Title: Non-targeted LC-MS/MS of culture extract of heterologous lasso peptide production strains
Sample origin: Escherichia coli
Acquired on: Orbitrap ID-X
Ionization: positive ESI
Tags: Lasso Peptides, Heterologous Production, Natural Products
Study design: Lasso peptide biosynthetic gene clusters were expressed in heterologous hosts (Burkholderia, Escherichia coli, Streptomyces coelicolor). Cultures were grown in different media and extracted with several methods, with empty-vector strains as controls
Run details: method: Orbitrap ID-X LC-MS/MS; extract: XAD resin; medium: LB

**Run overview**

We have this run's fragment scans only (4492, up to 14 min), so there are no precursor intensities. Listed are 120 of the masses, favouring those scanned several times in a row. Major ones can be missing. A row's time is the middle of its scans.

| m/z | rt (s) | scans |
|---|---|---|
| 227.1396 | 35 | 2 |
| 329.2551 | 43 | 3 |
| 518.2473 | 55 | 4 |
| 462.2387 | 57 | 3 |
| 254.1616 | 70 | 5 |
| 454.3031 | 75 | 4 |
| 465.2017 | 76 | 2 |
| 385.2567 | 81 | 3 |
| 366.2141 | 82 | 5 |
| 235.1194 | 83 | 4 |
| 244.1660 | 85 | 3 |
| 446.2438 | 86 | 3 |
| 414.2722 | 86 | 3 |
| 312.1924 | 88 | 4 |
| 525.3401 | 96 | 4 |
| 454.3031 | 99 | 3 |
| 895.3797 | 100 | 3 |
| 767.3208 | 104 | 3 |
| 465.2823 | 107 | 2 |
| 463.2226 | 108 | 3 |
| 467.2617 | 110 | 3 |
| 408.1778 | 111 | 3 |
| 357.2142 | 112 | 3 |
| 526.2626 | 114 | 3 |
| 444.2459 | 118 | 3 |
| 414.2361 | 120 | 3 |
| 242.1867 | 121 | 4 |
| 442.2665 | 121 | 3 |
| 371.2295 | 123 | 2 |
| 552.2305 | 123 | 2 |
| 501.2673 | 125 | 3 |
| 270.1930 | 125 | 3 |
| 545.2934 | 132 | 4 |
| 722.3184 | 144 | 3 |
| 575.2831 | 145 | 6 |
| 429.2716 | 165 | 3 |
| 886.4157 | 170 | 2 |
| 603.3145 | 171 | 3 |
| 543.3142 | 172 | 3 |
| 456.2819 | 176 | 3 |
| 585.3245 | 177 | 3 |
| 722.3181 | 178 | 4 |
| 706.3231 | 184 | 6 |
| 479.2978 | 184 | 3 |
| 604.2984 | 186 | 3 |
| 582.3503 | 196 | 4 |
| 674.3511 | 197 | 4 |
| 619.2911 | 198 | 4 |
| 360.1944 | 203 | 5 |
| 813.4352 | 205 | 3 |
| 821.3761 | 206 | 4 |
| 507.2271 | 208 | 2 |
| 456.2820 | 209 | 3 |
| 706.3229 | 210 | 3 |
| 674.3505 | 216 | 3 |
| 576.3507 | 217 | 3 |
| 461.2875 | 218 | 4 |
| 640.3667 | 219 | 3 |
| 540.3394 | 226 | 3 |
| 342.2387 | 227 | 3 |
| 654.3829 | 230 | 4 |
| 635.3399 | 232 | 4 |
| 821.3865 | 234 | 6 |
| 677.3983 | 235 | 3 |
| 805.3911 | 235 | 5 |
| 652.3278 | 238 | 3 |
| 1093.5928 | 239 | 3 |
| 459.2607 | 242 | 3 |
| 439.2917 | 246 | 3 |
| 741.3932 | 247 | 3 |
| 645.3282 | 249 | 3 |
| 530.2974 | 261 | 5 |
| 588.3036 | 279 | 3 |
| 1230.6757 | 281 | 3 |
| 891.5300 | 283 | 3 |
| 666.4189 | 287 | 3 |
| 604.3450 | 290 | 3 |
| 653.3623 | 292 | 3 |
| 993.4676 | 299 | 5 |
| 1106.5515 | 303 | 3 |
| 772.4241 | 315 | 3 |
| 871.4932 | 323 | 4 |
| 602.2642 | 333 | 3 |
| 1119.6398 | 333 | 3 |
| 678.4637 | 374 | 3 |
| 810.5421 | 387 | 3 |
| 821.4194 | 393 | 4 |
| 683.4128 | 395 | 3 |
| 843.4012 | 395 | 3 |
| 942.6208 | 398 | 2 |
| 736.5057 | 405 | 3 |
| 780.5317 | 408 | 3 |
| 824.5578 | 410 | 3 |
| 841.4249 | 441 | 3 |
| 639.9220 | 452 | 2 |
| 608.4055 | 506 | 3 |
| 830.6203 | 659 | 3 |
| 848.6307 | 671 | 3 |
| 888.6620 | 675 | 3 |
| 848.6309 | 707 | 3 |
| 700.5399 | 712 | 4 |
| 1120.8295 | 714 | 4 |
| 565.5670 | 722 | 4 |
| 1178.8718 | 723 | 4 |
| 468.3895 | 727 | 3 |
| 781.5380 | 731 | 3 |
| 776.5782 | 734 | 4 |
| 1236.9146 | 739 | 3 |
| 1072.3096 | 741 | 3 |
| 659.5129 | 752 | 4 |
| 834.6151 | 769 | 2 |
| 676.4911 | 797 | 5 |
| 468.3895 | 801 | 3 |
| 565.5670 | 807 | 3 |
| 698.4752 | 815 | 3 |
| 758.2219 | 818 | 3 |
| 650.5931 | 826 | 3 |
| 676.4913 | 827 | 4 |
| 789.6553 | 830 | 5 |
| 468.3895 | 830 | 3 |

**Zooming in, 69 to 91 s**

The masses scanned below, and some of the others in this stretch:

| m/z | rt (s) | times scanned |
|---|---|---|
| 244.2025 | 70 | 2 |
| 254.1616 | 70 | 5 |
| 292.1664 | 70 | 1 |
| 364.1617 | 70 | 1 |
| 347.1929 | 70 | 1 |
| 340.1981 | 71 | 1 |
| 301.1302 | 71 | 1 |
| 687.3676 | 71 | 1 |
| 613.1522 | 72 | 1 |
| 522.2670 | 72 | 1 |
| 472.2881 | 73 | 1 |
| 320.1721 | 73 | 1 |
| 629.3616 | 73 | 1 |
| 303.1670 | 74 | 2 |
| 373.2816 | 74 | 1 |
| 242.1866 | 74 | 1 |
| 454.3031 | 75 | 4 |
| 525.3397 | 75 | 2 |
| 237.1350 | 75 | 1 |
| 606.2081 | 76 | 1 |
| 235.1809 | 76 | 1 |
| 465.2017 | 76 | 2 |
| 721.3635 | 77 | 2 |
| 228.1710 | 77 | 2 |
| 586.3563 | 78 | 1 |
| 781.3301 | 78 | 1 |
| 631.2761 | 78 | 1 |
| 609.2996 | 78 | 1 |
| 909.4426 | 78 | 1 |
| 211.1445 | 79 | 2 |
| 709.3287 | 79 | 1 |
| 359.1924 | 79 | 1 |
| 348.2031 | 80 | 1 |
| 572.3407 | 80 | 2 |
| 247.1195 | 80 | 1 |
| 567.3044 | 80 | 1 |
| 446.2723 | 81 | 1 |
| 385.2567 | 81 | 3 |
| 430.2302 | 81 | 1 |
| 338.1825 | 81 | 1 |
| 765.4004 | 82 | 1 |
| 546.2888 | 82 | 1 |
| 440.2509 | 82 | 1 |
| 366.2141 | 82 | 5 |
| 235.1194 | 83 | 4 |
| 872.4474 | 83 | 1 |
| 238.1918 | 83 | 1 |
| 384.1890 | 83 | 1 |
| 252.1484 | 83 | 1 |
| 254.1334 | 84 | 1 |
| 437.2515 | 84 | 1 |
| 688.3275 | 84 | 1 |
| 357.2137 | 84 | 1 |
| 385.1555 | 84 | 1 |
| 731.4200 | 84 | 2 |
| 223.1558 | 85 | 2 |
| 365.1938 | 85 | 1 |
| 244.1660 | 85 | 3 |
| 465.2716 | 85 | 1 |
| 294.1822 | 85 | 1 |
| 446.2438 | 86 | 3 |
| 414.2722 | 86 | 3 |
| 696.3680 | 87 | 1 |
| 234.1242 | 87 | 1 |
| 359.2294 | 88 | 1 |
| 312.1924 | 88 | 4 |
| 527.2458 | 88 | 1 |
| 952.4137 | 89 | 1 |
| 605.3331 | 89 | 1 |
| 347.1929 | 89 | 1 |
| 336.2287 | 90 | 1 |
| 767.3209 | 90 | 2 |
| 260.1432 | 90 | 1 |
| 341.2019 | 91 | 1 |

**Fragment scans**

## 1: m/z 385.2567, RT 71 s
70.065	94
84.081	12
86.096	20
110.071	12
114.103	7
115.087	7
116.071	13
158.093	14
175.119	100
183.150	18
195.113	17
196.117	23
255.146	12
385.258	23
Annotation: [M+H]+ of C17H32N6O4; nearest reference CCC(C)C(N)C(=O)N1CCCC1C(=O)NC(CCCN=C(N)N)C(=O)O, or a close isomer.
Annotated peaks: 70.065 C4H8N+; 84.081 C5H10N+; 86.096 C5H12N+; 110.071 C5H8N3+; 114.103 C5H12N3+; 115.087 C5H11N2O+; 116.071 C5H10NO2+; 158.093 C6H12N3O2+; 175.119 C6H15N4O2+; 183.150 C10H19N2O+; 195.113 C10H15N2O2+; 385.258 precursor

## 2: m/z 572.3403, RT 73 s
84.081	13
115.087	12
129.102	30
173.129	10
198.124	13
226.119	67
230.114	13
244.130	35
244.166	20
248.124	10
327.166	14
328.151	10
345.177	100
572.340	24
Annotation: Ion C25H46N7O8+, likely [M+H]+ of C25H45N7O8; structure open. Likely class: Carboxylic acids and derivatives.
Candidates for C25H45N7O8 [M+H]+, with the chance of each: CC(C)C(NC(=O)C(N)CCCCN)C(=O)N1CCCC1C(=O)NC(CCC(N)=O)C(=O)NC(C(=O)O)C(C)O (in silico): 10%; other: 90%
Annotated peaks: 84.081 C5H10N+; 115.087 C5H11N2O+; 129.102 C6H13N2O+; 173.129 C8H17N2O2+; 198.124 C9H16N3O2+; 226.119 C10H16N3O3+; 230.114 C9H16N3O4+; 244.166 C11H22N3O3+; 327.166 C14H23N4O5+; 328.151 C14H22N3O6+; 345.177 C14H25N4O6+; 572.340 precursor

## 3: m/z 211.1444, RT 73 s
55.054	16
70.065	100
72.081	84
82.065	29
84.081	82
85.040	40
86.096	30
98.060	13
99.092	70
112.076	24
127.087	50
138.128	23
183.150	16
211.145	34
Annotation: Composition C11H19N2O2+; not identified further. Likely class: Carboxylic acids and derivatives.
Annotated peaks: 55.054 C4H7+; 70.065 C4H8N+; 72.081 C4H10N+; 82.065 C5H8N+; 84.081 C5H10N+; 85.040 C3H5N2O+; 86.096 C5H12N+; 98.060 C5H8NO+; 99.092 C5H11N2+; 112.076 C6H10NO+ (C5H9NO lost); 127.087 C6H11N2O+ (C5H8O lost); 138.128 C9H16N+ (C2H3NO2 lost); 183.150 C10H19N2O+ (CO lost); 211.145 precursor

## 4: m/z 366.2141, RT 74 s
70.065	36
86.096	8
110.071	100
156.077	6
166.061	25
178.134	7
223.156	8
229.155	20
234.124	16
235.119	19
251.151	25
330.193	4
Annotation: [M+H]+ of C17H27N5O4; a weak lead is CC(C)CC(N)C(=O)NC(Cc1cnc[nH]1)C(=O)N1CCCC1C(=O)O or something close to it.
Candidates for C17H27N5O4 [M+H]+, with the chance of each: CC(C)CC(N)C(=O)NC(Cc1cnc[nH]1)C(=O)N1CCCC1C(=O)O: 36%; CCC(C)C(N)C(=O)NC(Cc1cnc[nH]1)C(=O)N1CCCC1C(=O)O: 17%; other: 47%
Annotated peaks: 70.065 C4H8N+; 86.096 C5H12N+; 110.071 C5H8N3+; 156.077 C6H10N3O2+; 166.061 C7H8N3O2+; 178.134 C10H16N3+; 223.156 C11H19N4O+; 229.155 C11H21N2O3+; 234.124 C12H16N3O2+; 235.119 C11H15N4O2+; 251.151 C12H19N4O2+; 330.193 C17H24N5O2+ (2 H2O lost)

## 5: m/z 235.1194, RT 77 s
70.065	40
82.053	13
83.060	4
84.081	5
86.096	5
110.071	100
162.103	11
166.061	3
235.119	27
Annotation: Level 2: Cyclo(his-pro) | C11H14N4O2 | [M+H]+ | O=C1NC(Cc2cnc[nH]2)C(=O)N2CCCC12. Belongs to Organic acids and derivatives > Carboxylic acids and derivatives.
Annotated peaks: 70.065 C4H8N+; 83.060 C4H7N2+; 110.071 C5H8N3+; 162.103 C9H12N3+ (C2H3NO2 lost); 166.061 C7H8N3O2+ (C4H7N lost); 235.119 precursor

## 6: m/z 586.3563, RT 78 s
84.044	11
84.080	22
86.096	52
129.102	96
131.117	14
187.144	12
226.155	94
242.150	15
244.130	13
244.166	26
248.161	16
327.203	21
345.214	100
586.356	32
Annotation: Ion C26H48N7O8+, likely [M+H]+ of C26H47N7O8; structure open.
Annotated peaks: 84.044 C4H6NO+; 84.080 C5H10N+; 86.096 C5H12N+; 129.102 C6H13N2O+; 131.117 C6H15N2O+; 187.144 C9H19N2O2+; 226.155 C11H20N3O2+; 242.150 C11H20N3O3+; 244.166 C11H22N3O3+; 248.161 C10H22N3O4+; 327.203 C15H27N4O4+; 345.214 C15H29N4O5+; 586.356 precursor

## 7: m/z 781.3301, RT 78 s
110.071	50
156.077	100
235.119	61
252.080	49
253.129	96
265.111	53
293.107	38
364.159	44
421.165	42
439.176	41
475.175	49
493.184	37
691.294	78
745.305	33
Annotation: By mass alone: 156.077 C6H10N3O2+, 110.071 C5H8N3+. No formula scored well. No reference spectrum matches.

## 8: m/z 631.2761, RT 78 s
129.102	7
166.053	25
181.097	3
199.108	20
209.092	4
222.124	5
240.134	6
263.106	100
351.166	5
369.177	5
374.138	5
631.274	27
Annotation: Ion C26H43N6O10S+, likely [M+H]+ of C26H42N6O10S; structure open. Likely class: Polypeptides.
Candidates for C26H42N6O10S [M+H]+, with the chance of each: CS(=O)CCC(NC(=O)C1CCCN1C(=O)C(CCC(=O)O)NC(=O)C(CCCCN)NC(=O)C1CCC(=O)N1)C(=O)O (in silico): 23%; other: 77%
Annotated peaks: 129.102 C6H13N2O+; 166.053 C5H12NO3S+; 199.108 C9H15N2O3+; 209.092 C10H13N2O3+; 222.124 C11H16N3O2+; 240.134 C11H18N3O3+; 631.274 precursor

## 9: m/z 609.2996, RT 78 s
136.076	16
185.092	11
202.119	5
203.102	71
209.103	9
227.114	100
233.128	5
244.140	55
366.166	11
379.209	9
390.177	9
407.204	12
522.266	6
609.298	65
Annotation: Ion C26H41N8O9+, likely [M+H]+ of C26H40N8O9; structure open. Likely class: Polypeptides.
Candidates for C26H40N8O9 [M+H]+, with the chance of each: N=C(N)NCCCC(NC(=O)C(N)CO)C(=O)NC(Cc1ccc(O)cc1)C(=O)N1CCCC1C(=O)NC(CO)C(=O)O (in silico): 14%; other: 86%
Annotated peaks: 136.076 C8H10NO+; 185.092 C8H13N2O3+; 202.119 C8H16N3O3+; 203.102 C8H15N2O4+; 209.103 C9H13N4O2+; 227.114 C9H15N4O3+; 233.128 C13H17N2O2+; 244.140 C9H18N5O3+; 366.166 C17H24N3O6+; 379.209 C17H27N6O4+; 522.266 C23H36N7O7+ (C3H5NO2 lost); 609.298 precursor

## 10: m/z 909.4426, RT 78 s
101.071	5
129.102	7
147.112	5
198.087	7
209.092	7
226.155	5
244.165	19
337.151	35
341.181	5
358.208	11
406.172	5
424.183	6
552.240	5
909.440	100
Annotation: By mass alone: 147.112 C6H15N2O2+, 101.071 C4H9N2O+. No formula scored well. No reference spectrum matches.

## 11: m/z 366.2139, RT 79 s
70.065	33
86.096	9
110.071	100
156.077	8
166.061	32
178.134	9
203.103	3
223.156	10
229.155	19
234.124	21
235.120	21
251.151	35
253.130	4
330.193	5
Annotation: [M+H]+ of C17H27N5O4; a weak lead is CC(C)CC(N)C(=O)NC(Cc1cnc[nH]1)C(=O)N1CCCC1C(=O)O or something close to it.
Candidates for C17H27N5O4 [M+H]+, with the chance of each: CC(C)CC(N)C(=O)NC(Cc1cnc[nH]1)C(=O)N1CCCC1C(=O)O: 37%; CCC(C)C(N)C(=O)NC(Cc1cnc[nH]1)C(=O)N1CCCC1C(=O)O: 17%; other: 46%
Annotated peaks: 70.065 C4H8N+; 86.096 C5H12N+; 110.071 C5H8N3+; 156.077 C6H10N3O2+; 166.061 C7H8N3O2+; 178.134 C10H16N3+; 223.156 C11H19N4O+; 229.155 C11H21N2O3+; 234.124 C12H16N3O2+; 235.120 C11H15N4O2+; 251.151 C12H19N4O2+; 253.130 C11H17N4O3+; 330.193 C17H24N5O2+ (2 H2O lost)

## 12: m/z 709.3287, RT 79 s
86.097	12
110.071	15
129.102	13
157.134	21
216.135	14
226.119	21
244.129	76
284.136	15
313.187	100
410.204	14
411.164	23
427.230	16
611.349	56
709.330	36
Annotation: Ion formula probably C27H50N8O12P+.
Annotated peaks: 86.097 C5H12N+; 110.071 C5H8N3+; 129.102 C6H13N2O+; 157.134 C8H17N2O+; 216.135 C9H18N3O3+; 226.119 C10H16N3O3+; 244.129 C10H18N3O4+; 611.349 C27H47N8O8+ (H3PO4 lost); 709.330 precursor

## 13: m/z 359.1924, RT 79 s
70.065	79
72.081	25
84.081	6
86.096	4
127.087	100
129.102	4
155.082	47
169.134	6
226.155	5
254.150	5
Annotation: Ion C15H27N4O6+, likely [M+H]+ of C15H26N4O6; structure open. Likely class: Polypeptides.
Candidates for C15H26N4O6 [M+H]+, with the chance of each: CC(C)C(NC(=O)C1CCCN1C(=O)CN)C(=O)NC(CO)C(=O)O (in silico): 19%; other: 81%
Annotated peaks: 70.065 C4H8N+; 72.081 C4H10N+; 84.081 C5H10N+; 127.087 C6H11N2O+; 155.082 C7H11N2O2+; 169.134 C9H17N2O+; 226.155 C11H20N3O2+; 254.150 C12H20N3O3+

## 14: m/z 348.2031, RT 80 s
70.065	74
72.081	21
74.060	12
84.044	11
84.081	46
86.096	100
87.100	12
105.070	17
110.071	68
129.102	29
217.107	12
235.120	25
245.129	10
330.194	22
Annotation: Ranked ion formulas (unconfirmed): C17H26N5O3+ 0.66. The first would be C17H25N5O3 as [M+H]+. Assuming C17H26N5O3+: fragment formulas: 330.194 C17H24N5O2+, 245.129 C14H17N2O2+, 235.120 C11H15N4O2+, 129.102 C6H13N2O+, 110.071 C5H8N3+, 105.070 C8H9+, 86.096 C5H12N+, 84.081 C5H10N+, 84.044 C4H6NO+, 74.060 C3H8NO+, 72.081 C4H10N+, 70.065 C4H8N+. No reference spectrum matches.

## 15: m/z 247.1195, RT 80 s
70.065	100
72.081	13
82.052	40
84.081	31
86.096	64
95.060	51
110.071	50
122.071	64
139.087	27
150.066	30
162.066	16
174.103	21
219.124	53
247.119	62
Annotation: Ion C12H15N4O2+, likely [M+H]+ of C12H14N4O2; structure open. Likely class: Carboxylic acids and derivatives.
Annotated peaks: 70.065 C4H8N+; 72.081 C4H10N+; 84.081 C5H10N+; 95.060 C5H7N2+; 110.071 C5H8N3+; 122.071 C6H8N3+; 139.087 C7H11N2O+; 150.066 C7H8N3O+ (C5H7NO lost); 162.066 C8H8N3O+ (C4H7NO lost); 174.103 C10H12N3+ (C2H3NO2 lost); 219.124 C11H15N4O+ (CO lost); 247.119 precursor

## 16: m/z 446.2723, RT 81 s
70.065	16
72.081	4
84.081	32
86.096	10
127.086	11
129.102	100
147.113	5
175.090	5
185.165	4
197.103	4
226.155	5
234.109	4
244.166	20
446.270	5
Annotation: Ion C18H36N7O6+, likely [M+H]+ of C18H35N7O6; structure open.
Annotated peaks: 70.065 C4H8N+; 72.081 C4H10N+; 84.081 C5H10N+; 86.096 C5H12N+; 127.086 C6H11N2O+; 129.102 C6H13N2O+; 147.113 C6H15N2O2+; 197.103 C8H13N4O2+; 226.155 C11H20N3O2+; 244.166 C11H22N3O3+; 446.270 precursor

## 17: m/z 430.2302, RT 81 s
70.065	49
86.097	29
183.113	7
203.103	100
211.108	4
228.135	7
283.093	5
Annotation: Ion C18H32N5O7+, likely [M+H]+ of C18H31N5O7; structure open. Likely class: Polypeptides.
Candidates for C18H31N5O7 [M+H]+, with the chance of each: CCC(C)C(N)C(=O)NC(CC(N)=O)C(=O)N1CCCC1C(=O)NC(CO)C(=O)O (in silico): 14%; other: 86%
Annotated peaks: 70.065 C4H8N+; 86.097 C5H12N+; 183.113 C9H15N2O2+; 203.103 C8H15N2O4+; 211.108 C10H15N2O3+; 228.135 C10H18N3O3+; 283.093 C12H15N2O6+

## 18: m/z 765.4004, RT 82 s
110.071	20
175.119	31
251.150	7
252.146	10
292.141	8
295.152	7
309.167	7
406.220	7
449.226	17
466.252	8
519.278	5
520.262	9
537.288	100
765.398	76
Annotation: By mass alone: 110.071 C5H8N3+. No formula scored well. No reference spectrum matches.

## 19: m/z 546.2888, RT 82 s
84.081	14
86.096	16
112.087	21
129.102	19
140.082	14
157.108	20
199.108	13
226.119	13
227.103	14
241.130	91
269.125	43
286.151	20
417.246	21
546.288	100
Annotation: Ion C22H40N7O9+, likely [M+H]+ of C22H39N7O9; structure open.
Annotated peaks: 84.081 C5H10N+; 86.096 C5H12N+; 112.087 C5H10N3+; 129.102 C6H13N2O+; 140.082 C6H10N3O+; 157.108 C6H13N4O+; 199.108 C9H15N2O3+; 226.119 C10H16N3O3+; 227.103 C10H15N2O4+; 241.130 C10H17N4O3+; 269.125 C11H17N4O4+; 286.151 C11H20N5O4+; 417.246 C17H33N6O6+; 546.288 precursor

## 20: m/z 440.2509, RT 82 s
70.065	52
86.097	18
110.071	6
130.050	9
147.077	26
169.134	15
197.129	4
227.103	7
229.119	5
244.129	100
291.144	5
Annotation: Ion C20H34N5O6+, likely [M+H]+ of C20H33N5O6; structure open. Likely class: Polypeptides.
Candidates for C20H33N5O6 [M+H]+, with the chance of each: CC(C)C(NC(=O)C1CCCN1)C(=O)N1CCCC1C(=O)NC(CCC(N)=O)C(=O)O (in silico): 22%; other: 78%
Annotated peaks: 70.065 C4H8N+; 86.097 C5H12N+; 110.071 C5H8N3+; 130.050 C5H8NO3+; 147.077 C5H11N2O3+; 169.134 C9H17N2O+; 197.129 C10H17N2O2+; 227.103 C10H15N2O4+; 229.119 C10H17N2O4+; 244.129 C10H18N3O4+

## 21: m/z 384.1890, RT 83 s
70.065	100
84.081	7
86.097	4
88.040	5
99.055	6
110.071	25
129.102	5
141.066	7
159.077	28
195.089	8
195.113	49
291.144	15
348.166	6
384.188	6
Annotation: By mass alone: 159.077 C6H11N2O3+, 141.066 C6H9N2O2+, 110.071 C5H8N3+, 99.055 C4H7N2O+, 84.081 C5H10N+, 70.065 C4H8N+. Ranked ion formulas (unconfirmed): C16H26N5O6+ 0.23. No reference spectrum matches.

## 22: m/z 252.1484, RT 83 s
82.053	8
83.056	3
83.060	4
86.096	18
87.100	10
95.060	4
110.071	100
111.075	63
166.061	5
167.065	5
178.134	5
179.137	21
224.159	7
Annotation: By mass alone: 110.071 C5H8N3+, 86.096 C5H12N+. No formula scored well. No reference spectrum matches.

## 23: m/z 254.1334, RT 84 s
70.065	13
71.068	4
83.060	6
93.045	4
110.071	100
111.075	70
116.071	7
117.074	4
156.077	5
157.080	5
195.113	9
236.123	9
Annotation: By mass alone: 116.071 C5H10NO2+, 110.071 C5H8N3+, 83.060 C4H7N2+, 70.065 C4H8N+. No formula scored well. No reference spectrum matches.

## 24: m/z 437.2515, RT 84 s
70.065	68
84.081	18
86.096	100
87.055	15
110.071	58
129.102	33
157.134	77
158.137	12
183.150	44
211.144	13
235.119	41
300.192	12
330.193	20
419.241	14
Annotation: Losses from the precursor: H2O to 419.241. By mass alone: 157.134 C8H17N2O+, 129.102 C6H13N2O+, 110.071 C5H8N3+, 87.055 C3H7N2O+, 86.096 C5H12N+, 84.081 C5H10N+, 70.065 C4H8N+. Ranked ion formulas (unconfirmed): C20H33N6O5+ 0.39. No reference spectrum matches.

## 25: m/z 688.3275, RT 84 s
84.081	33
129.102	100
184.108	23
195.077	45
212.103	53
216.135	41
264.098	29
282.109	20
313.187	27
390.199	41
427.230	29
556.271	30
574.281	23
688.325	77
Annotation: By mass alone: 129.102 C6H13N2O+, 84.081 C5H10N+. No formula scored well. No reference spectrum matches.

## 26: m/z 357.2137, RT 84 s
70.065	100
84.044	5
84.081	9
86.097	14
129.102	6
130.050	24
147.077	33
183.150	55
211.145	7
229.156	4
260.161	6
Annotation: Ion C16H29N4O5+, likely [M+H]+ of C16H28N4O5; structure open.
Candidates for C16H28N4O5 [M+H]+, with the chance of each: Leu-Pro-Gln, CC(C)CC(N)C(=O)N1CCCC1C(=O)NC(CCC(N)=O)C(=O)O: 24%; Ile-Pro-Gln, CCC(C)C(N)C(=O)N1CCCC1C(=O)NC(CCC(N)=O)C(=O)O: 15%; other: 61%
Annotated peaks: 70.065 C4H8N+; 84.044 C4H6NO+; 84.081 C5H10N+; 86.097 C5H12N+; 129.102 C6H13N2O+; 130.050 C5H8NO3+; 147.077 C5H11N2O3+; 183.150 C10H19N2O+; 211.145 C11H19N2O2+; 229.156 C11H21N2O3+

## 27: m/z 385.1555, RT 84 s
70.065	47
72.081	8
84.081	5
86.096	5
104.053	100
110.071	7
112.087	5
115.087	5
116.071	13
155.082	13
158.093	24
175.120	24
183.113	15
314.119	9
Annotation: By mass alone: 155.082 C7H11N2O2+, 116.071 C5H10NO2+, 115.087 C5H11N2O+, 112.087 C5H10N3+, 110.071 C5H8N3+, 84.081 C5H10N+, 72.081 C4H10N+, 70.065 C4H8N+. No formula scored well. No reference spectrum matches.

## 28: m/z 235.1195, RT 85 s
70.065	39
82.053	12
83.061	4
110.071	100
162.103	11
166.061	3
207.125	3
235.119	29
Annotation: C11H14N4O2, seen as [M+H]+. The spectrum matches Cyclo(his-pro), O=C1NC(Cc2cnc[nH]2)C(=O)N2CCCC12 (MSI level 2). (Organic acids and derivatives / Carboxylic acids and derivatives).
Annotated peaks: 70.065 C4H8N+; 83.061 C4H7N2+; 110.071 C5H8N3+; 162.103 C9H12N3+ (C2H3NO2 lost); 166.061 C7H8N3O2+ (C4H7N lost); 207.125 C10H15N4O+ (CO lost); 235.119 precursor

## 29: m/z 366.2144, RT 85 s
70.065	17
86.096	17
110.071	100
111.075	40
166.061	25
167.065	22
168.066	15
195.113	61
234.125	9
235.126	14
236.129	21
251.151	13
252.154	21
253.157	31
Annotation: Ion C17H28N5O4+, likely [M+H]+ of C17H27N5O4; structure open.
Candidates for C17H27N5O4 [M+H]+, with the chance of each: CC(C)CC(N)C(=O)NC(Cc1cnc[nH]1)C(=O)N1CCCC1C(=O)O: 9%; CCC(C)C(N)C(=O)NC(Cc1cnc[nH]1)C(=O)N1CCCC1C(=O)O: 4%; other: 87%
Annotated peaks: 70.065 C4H8N+; 86.096 C5H12N+; 110.071 C5H8N3+; 166.061 C7H8N3O2+; 168.066 C8H10NO3+; 195.113 C10H15N2O2+; 234.125 C12H16N3O2+; 236.129 C13H18NO3+; 253.157 C16H19N3+•

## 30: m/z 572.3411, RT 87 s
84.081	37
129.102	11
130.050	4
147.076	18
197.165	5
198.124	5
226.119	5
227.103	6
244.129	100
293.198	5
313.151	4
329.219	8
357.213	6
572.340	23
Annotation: Ion C25H46N7O8+, likely [M+H]+ of C25H45N7O8; structure open. Likely class: Polypeptides.
Annotated peaks: 84.081 C5H10N+; 129.102 C6H13N2O+; 130.050 C5H8NO3+; 147.076 C5H11N2O3+; 197.165 C11H21N2O+; 198.124 C9H16N3O2+; 226.119 C10H16N3O3+; 227.103 C10H15N2O4+; 244.129 C10H18N3O4+; 293.198 C15H25N4O2+; 329.219 C15H29N4O4+; 357.213 C16H29N4O5+; 572.340 precursor

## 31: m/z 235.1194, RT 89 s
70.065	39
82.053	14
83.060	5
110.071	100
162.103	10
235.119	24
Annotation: Cyclo(his-pro), C11H14N4O2, [M+H]+, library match (level 2). SMILES O=C1NC(Cc2cnc[nH]2)C(=O)N2CCCC12. (Organic acids and derivatives / Carboxylic acids and derivatives).
Annotated peaks: 70.065 C4H8N+; 83.060 C4H7N2+; 110.071 C5H8N3+; 162.103 C9H12N3+ (C2H3NO2 lost); 235.119 precursor

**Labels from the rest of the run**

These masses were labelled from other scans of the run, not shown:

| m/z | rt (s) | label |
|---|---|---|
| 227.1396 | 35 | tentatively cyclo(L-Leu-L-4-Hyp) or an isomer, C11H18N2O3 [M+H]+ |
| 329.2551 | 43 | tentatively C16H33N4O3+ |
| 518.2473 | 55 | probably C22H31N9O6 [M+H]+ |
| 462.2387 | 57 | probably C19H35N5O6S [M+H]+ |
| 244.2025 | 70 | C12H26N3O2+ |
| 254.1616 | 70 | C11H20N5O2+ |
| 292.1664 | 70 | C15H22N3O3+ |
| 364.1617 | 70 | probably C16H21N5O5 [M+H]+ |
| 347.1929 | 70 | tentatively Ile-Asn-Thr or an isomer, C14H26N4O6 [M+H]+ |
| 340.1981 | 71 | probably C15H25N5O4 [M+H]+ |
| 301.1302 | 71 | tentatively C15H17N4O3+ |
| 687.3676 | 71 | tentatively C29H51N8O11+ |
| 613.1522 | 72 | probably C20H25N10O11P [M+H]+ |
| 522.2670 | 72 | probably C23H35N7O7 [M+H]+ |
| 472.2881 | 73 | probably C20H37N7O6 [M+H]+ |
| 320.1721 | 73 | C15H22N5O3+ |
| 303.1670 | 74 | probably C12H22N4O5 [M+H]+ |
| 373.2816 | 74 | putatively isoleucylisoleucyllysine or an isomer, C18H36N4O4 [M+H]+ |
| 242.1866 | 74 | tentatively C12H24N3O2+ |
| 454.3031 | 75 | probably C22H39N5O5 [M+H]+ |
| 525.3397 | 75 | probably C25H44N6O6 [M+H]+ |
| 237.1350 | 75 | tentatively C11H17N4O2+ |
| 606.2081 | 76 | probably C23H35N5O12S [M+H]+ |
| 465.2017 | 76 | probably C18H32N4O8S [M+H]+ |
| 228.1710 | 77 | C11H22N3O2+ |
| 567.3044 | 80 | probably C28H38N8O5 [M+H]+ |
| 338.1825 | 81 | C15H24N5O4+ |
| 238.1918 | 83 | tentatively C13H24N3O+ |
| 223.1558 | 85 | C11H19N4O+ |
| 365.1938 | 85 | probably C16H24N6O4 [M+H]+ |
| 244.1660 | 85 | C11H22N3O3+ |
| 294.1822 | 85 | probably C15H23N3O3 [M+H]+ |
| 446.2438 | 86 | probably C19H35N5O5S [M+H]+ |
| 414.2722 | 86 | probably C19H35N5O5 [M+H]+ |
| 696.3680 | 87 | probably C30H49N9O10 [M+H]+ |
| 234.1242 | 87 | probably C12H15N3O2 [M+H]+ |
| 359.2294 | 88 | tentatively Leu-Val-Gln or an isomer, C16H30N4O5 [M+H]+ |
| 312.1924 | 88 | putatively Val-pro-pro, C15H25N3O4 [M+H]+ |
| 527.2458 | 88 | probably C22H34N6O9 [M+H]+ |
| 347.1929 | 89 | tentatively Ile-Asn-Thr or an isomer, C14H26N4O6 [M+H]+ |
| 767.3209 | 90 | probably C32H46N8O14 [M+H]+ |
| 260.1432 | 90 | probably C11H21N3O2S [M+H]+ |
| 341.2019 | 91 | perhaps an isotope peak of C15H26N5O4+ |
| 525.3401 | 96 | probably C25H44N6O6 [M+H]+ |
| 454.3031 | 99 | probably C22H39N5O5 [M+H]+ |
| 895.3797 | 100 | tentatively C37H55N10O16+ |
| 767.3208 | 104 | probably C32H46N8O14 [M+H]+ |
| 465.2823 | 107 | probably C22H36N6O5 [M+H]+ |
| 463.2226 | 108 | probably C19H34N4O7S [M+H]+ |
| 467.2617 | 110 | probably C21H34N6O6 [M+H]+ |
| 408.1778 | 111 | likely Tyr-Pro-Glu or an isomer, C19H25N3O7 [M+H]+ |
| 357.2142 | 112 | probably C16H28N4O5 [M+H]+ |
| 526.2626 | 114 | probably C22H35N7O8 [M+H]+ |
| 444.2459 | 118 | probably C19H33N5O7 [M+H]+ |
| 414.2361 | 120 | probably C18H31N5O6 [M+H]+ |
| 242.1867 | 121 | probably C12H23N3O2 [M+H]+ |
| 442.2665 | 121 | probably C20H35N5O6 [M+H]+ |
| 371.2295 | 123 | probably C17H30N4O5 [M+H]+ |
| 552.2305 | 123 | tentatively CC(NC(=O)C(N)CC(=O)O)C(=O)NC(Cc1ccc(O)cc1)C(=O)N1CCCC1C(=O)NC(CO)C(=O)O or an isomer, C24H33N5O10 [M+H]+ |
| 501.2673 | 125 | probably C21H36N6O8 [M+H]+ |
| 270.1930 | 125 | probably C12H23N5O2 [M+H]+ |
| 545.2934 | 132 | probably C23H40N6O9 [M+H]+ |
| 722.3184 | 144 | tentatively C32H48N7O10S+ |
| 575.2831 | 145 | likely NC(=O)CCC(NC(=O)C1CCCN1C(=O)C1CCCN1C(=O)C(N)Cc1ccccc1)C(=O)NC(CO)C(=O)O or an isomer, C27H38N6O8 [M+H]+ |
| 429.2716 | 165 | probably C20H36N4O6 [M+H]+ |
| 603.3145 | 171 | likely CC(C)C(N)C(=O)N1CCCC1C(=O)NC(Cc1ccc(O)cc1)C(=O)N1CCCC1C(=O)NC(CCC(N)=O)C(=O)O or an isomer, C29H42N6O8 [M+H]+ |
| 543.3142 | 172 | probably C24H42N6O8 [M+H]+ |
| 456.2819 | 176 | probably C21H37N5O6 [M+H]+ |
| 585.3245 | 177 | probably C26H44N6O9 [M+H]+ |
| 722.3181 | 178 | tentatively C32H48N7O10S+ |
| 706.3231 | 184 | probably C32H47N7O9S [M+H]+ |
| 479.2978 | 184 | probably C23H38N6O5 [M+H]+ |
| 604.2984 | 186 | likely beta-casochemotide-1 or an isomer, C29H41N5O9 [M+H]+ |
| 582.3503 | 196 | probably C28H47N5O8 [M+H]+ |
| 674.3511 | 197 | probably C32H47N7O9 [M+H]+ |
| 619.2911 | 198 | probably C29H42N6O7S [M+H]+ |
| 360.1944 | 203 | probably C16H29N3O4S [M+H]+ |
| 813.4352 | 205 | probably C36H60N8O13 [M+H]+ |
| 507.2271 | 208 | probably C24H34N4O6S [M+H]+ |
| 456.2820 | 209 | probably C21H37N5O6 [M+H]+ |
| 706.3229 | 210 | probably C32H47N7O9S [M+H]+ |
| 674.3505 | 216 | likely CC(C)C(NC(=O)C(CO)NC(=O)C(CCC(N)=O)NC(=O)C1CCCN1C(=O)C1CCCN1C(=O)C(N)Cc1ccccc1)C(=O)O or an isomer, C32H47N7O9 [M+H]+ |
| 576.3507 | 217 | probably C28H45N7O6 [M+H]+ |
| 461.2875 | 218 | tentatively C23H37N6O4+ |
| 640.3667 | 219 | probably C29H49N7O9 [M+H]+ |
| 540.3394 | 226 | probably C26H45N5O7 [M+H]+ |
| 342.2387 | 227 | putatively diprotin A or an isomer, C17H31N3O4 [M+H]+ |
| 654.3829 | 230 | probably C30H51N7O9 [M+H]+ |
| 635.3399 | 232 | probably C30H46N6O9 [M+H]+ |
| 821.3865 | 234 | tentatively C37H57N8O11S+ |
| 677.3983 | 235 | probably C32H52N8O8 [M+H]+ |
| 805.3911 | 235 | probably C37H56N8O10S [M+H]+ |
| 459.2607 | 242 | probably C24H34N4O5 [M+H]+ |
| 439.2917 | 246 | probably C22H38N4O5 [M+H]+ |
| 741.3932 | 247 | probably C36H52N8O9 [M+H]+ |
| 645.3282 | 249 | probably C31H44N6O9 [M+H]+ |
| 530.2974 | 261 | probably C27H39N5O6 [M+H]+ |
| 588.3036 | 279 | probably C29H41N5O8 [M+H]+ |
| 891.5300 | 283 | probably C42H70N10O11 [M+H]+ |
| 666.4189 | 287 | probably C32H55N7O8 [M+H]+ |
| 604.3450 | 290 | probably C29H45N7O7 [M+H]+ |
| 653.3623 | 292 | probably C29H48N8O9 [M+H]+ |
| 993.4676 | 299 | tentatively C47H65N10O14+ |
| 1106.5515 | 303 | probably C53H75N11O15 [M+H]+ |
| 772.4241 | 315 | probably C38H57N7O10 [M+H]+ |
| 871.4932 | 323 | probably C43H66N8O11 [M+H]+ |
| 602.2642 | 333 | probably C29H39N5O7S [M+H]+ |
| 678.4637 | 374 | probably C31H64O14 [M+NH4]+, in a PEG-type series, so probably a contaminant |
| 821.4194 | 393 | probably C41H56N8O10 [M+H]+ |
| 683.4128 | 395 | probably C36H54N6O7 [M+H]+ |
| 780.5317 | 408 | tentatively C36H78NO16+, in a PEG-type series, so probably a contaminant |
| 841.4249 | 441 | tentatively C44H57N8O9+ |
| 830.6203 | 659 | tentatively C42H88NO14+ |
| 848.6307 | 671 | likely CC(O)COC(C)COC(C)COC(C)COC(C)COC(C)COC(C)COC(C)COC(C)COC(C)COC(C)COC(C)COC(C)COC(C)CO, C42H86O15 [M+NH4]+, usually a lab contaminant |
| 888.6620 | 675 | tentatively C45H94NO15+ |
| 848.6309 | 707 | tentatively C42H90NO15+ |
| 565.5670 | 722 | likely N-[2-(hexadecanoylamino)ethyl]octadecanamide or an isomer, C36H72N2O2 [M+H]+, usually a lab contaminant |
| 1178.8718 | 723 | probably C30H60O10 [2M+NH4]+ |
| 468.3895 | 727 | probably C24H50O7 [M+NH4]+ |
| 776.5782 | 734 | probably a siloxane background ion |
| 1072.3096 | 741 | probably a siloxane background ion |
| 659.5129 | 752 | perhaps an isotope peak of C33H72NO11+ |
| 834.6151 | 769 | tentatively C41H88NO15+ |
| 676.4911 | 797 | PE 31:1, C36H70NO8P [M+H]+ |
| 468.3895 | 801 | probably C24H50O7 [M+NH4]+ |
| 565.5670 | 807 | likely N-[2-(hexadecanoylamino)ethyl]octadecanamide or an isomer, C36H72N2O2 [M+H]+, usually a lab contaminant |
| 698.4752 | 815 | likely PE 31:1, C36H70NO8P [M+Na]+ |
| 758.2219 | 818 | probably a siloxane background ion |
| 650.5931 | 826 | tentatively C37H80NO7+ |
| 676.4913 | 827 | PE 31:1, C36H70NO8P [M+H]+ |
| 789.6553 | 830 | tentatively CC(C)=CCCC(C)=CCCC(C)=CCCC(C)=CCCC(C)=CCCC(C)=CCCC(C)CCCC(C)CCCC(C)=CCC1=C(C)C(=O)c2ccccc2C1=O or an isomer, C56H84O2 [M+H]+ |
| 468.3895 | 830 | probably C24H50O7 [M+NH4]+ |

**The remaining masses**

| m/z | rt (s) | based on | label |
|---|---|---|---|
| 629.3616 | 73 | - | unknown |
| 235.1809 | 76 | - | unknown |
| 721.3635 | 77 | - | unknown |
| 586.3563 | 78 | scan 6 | probably C26H47N7O8 [M+H]+ |
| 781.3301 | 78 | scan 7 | unknown |
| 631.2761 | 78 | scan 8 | probably C26H42N6O10S [M+H]+ |
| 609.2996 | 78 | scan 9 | probably C26H40N8O9 [M+H]+ |
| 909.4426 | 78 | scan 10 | unknown |
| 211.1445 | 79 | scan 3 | C11H19N2O2+ |
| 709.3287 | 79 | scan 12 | tentatively C27H50N8O12P+ |
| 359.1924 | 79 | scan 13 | probably C15H26N4O6 [M+H]+ |
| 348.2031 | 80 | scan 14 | unknown |
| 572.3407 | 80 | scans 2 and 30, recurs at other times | probably C25H45N7O8 [M+H]+ (perhaps background, or a peak's tail) |
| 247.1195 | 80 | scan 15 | probably C12H14N4O2 [M+H]+ |
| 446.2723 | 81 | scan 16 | probably C18H35N7O6 [M+H]+ |
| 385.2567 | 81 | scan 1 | tentatively CCC(C)C(N)C(=O)N1CCCC1C(=O)NC(CCCN=C(N)N)C(=O)O or an isomer, C17H32N6O4 [M+H]+ |
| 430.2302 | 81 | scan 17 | probably C18H31N5O7 [M+H]+ |
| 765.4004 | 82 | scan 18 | unknown |
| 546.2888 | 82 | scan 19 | probably C22H39N7O9 [M+H]+ |
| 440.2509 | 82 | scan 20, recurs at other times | probably C20H33N5O6 [M+H]+ (perhaps background, or a peak's tail) |
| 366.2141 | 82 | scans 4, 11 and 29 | tentatively CC(C)CC(N)C(=O)NC(Cc1cnc[nH]1)C(=O)N1CCCC1C(=O)O or an isomer, C17H27N5O4 [M+H]+ |
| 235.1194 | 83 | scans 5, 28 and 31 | putatively Cyclo(his-pro), C11H14N4O2 [M+H]+ |
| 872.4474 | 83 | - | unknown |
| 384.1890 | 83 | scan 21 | unknown |
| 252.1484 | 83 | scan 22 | unknown |
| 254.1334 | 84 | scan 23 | unknown |
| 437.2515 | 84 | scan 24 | unknown |
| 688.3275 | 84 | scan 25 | unknown |
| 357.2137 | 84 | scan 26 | probably C16H28N4O5 [M+H]+ |
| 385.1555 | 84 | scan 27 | unknown |
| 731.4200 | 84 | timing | probably [2M+H]+ of the molecule that gives 366.2141 (C17H27N5O4) |
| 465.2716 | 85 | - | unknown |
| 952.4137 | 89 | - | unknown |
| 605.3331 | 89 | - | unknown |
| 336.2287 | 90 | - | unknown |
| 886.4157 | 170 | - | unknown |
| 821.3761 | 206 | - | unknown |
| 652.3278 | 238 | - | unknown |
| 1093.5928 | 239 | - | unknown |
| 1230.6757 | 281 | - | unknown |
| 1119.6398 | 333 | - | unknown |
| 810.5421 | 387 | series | likely an ethoxylated polymer, one of a series 44.026 Da apart in neutral mass |
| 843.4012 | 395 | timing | probably [M+Na]+ of the molecule that gives 821.4194 (C41H56N8O10) |
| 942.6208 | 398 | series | likely an ethoxylated polymer, one of a series 44.026 Da apart in neutral mass |
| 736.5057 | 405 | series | likely an ethoxylated polymer, one of a series 44.026 Da apart in neutral mass |
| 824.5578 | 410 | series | likely an ethoxylated polymer, one of a series 44.026 Da apart in neutral mass |
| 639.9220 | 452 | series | likely an ethoxylated polymer, one of a series 44.026 Da apart in neutral mass |
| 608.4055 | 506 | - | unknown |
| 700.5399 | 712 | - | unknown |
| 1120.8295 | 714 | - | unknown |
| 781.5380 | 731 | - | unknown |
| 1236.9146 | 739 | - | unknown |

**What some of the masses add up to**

- At 82 s, 2 masses probably come from one molecule, tentatively CC(C)CC(N)C(=O)NC(Cc1cnc[nH]1)C(=O)N1CCCC1C(=O)O or an isomer (C17H27N5O4): 366.2141 [M+H]+ and 731.4200 [2M+H]+.
- At 393 s, 2 masses probably come from one molecule, C41H56N8O10: 821.4194 [M+H]+ and 843.4012 [M+Na]+.